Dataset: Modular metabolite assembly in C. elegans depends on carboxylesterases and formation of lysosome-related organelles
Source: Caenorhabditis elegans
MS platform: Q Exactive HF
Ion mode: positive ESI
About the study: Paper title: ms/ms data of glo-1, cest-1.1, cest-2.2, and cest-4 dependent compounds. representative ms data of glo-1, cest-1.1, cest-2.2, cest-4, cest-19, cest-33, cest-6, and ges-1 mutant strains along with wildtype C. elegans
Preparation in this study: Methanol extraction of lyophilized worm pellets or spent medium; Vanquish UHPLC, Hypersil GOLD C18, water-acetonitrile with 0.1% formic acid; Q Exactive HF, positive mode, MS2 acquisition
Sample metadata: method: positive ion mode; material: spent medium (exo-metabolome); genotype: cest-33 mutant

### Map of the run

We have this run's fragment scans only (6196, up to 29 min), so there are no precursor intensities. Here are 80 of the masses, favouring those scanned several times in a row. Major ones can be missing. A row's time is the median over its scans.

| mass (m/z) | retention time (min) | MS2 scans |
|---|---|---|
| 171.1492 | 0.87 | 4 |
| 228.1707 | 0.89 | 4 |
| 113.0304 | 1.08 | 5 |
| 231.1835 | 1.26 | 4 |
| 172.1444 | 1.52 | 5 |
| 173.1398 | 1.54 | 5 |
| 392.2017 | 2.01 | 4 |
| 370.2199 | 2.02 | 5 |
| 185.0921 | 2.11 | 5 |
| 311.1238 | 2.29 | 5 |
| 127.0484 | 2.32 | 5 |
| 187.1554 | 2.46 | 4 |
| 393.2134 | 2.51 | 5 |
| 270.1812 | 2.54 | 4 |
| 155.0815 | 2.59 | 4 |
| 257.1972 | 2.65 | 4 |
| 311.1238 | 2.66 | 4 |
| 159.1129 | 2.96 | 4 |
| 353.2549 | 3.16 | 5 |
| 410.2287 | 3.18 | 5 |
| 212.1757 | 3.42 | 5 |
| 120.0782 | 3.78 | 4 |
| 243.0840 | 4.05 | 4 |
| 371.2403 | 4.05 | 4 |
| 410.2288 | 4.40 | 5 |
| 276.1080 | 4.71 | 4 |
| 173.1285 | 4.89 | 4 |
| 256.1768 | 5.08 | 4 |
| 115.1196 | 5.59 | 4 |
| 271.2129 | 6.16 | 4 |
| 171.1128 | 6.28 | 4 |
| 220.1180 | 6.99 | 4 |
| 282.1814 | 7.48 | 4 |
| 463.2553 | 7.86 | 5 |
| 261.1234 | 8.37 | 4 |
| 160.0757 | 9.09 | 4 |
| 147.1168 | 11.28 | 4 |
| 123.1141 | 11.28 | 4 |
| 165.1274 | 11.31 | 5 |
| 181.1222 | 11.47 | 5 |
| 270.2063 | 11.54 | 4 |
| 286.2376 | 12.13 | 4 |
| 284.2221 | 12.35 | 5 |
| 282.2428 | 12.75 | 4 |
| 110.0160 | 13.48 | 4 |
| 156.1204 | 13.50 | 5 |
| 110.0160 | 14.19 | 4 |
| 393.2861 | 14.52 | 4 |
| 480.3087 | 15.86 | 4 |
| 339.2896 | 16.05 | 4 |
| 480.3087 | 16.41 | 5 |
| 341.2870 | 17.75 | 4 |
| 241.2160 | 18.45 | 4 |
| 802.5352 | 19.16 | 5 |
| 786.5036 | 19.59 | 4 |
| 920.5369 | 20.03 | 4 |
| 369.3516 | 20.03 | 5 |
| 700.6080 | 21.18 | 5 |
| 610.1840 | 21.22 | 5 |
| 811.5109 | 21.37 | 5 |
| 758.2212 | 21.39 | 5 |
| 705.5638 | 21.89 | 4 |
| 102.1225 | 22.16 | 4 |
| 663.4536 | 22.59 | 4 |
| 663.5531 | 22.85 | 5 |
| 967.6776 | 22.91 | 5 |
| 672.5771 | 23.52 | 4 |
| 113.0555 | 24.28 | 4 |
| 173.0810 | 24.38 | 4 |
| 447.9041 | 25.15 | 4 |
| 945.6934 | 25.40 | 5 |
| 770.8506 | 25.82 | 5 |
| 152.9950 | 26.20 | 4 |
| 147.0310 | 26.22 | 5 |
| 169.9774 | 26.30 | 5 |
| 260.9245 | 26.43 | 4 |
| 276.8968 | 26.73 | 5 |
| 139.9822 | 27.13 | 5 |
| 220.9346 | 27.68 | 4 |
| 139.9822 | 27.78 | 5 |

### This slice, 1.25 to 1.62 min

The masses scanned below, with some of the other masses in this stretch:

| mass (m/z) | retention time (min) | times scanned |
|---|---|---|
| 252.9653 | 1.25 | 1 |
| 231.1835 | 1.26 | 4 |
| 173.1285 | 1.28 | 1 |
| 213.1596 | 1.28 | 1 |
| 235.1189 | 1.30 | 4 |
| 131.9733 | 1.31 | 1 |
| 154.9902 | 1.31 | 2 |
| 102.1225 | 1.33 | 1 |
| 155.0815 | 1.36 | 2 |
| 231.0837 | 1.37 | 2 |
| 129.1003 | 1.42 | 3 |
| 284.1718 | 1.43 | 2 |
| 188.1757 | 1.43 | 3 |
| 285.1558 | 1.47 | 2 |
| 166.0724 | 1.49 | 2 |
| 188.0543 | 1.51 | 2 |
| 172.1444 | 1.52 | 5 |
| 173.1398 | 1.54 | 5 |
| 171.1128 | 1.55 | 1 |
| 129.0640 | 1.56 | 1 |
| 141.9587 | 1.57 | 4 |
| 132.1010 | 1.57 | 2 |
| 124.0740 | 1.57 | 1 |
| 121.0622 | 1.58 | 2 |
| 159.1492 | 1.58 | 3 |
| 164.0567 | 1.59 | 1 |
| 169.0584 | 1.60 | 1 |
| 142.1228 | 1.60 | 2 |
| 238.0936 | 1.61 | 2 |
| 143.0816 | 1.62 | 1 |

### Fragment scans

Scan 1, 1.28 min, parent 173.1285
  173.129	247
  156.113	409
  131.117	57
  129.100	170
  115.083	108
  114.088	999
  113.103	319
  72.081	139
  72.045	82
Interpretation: Likely formula C8H16N2O2 ([M+H]+, ion C8H17N2O2+). Some main peaks are unassigned, so the spectrum may be mixed.

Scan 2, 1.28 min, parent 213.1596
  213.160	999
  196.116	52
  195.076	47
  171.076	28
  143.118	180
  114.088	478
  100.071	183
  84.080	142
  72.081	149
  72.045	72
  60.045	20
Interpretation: Low-mass fragments fit 72.081 C4H10N+, 72.045 C3H6NO+. No formula scored well. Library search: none.

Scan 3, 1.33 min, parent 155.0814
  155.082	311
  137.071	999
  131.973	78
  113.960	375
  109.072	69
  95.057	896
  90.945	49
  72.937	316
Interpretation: Precursor loses H2O to 137.071. Composition C7H11N2O2+; not identified further. A better scan would help confirm this. Some main peaks are unassigned, so the spectrum may be mixed.

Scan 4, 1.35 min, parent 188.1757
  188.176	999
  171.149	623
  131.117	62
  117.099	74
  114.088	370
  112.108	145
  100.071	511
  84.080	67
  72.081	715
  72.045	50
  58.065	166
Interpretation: Precursor loses NH3 to 171.149. Tentatively N8-Acetylspermidine, CC(=O)NCCCCNCCCN (C9H21N3O, [M+H]+). A better scan would help confirm this.
Structure candidates for C9H21N3O [M+H]+, most likely first: N8-Acetylspermidine, CC(=O)NCCCCNCCCN 60%; other 40%

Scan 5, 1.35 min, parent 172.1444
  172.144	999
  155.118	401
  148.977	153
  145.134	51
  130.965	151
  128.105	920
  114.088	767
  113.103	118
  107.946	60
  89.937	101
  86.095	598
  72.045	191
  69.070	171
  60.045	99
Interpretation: Precursor loses NH3 to 155.118. Best ion formula, uncertain: C8H18N3O+.

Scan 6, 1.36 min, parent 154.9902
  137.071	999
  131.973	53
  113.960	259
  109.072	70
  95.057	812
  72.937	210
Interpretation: Likely iron adduct ion: FeC4H7N2O+. A better scan would help confirm this.

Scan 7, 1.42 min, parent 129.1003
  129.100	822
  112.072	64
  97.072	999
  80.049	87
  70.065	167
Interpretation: No formula scored well. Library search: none.

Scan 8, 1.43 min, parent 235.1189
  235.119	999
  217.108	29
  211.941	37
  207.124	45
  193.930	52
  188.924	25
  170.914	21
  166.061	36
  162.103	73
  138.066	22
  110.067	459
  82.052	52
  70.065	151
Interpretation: Composition C11H15N4O2+; not identified further.

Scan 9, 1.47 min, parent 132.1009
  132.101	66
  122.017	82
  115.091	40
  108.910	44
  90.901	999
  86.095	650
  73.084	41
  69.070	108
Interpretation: Precursor loses CH2O2 to 86.095. Low-mass fragments fit 69.070 C5H9+. No formula scored well. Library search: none.

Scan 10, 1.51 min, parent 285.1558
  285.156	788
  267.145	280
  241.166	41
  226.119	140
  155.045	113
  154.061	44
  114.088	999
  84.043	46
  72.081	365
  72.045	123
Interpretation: Precursor loses H2O to 267.145. Likely formula C12H20N4O4 ([M+H]+, ion C12H21N4O4+).
Structure candidates for C12H20N4O4 [M+H]+, most likely first: CC(=O)NCCCCNC(=O)CCC1NC(=O)NC1=O (in silico) 20%; other 80%

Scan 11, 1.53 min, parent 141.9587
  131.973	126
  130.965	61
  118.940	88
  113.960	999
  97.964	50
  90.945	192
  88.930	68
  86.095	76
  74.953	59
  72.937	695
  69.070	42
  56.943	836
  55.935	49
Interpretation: Likely inorganic or metal-containing ion.

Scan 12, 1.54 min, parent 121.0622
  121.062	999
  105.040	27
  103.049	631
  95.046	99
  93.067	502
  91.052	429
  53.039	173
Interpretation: Precursor loses CO to 93.067, CH2O to 91.052. No formula scored well. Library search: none.

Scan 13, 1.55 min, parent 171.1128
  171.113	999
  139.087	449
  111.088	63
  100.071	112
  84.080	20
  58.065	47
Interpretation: Precursor loses CH4O to 139.087. Likely formula C8H14N2O2 ([M+H]+, ion C8H15N2O2+).

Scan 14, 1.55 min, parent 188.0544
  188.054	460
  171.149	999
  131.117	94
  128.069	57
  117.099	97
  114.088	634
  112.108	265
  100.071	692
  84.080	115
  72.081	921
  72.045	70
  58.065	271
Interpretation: Composition C6H7N5NaO+; not identified further. Another ion of the same compound would help confirm this. Some main peaks are unassigned, so the spectrum may be mixed.

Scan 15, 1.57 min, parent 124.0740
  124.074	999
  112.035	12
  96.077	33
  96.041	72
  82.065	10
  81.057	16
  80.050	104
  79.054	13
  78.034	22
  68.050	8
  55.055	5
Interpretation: Low-mass fragments fit 82.065 C5H8N+, 80.050 C5H6N+, 79.054 C6H7+, 78.034 C5H4N+, 68.050 C4H6N+. No formula scored well. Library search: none.

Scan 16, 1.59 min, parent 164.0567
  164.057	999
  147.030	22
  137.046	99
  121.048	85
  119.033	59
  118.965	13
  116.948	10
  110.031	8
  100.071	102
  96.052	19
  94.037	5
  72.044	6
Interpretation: Precursor loses NH3 to 147.030, HCN to 137.046. Tentatively Pterin, Nc1nc(O)c2nccnc2n1 (C6H5N5O, [M+H]+).

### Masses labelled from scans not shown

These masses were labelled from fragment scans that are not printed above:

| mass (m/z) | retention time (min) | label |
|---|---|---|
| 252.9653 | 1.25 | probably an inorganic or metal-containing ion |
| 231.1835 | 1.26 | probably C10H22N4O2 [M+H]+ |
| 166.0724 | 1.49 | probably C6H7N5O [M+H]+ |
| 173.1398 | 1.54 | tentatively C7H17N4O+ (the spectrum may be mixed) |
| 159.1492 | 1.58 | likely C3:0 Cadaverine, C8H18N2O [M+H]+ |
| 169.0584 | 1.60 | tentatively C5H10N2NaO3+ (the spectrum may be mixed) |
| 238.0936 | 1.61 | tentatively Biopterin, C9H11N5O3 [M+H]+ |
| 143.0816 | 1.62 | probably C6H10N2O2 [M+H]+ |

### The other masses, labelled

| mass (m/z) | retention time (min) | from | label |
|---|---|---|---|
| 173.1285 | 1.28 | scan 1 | probably C8H16N2O2 [M+H]+ (the spectrum may be mixed) |
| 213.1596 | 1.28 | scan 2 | not assigned |
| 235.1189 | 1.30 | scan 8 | probably C11H15N4O2+ |
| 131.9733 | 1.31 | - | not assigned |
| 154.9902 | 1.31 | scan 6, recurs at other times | probably an iron adduct ion (perhaps background, or a peak's tail) |
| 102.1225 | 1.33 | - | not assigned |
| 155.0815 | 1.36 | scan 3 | probably C7H11N2O2+ (the spectrum may be mixed) |
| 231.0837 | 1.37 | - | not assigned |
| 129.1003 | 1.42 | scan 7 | not assigned |
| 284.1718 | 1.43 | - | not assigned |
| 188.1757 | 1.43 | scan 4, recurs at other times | tentatively N8-Acetylspermidine, C9H21N3O [M+H]+ (perhaps background, or a peak's tail) |
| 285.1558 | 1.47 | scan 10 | probably C12H20N4O4 [M+H]+ |
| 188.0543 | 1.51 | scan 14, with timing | probably [M+Na]+ of the molecule that gives 166.0724 (C6H7N5O) |
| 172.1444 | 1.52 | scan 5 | tentatively C8H18N3O+ |
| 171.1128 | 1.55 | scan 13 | probably C8H14N2O2 [M+H]+ |
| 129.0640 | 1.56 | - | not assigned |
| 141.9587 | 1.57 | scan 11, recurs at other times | probably an inorganic or metal-containing ion (perhaps background, or a peak's tail) |
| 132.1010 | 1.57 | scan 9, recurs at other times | not assigned (perhaps background, or a peak's tail) |
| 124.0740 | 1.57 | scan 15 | not assigned |
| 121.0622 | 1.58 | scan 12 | not assigned |
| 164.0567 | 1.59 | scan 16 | tentatively Pterin, C6H5N5O [M+H]+ |
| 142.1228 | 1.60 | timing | probably [M+H-NH3]+ of the molecule that gives 159.1492 (likely C3:0 Cadaverine) |

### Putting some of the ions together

- At 1.49 min, 2 masses probably come from one molecule, C6H7N5O: 166.0724 [M+H]+ and 188.0543 [M+Na]+.
- At 1.58 min, 2 masses probably come from one molecule, likely C3:0 Cadaverine (C8H18N2O): 159.1492 [M+H]+ and 142.1228 [M+H-NH3]+.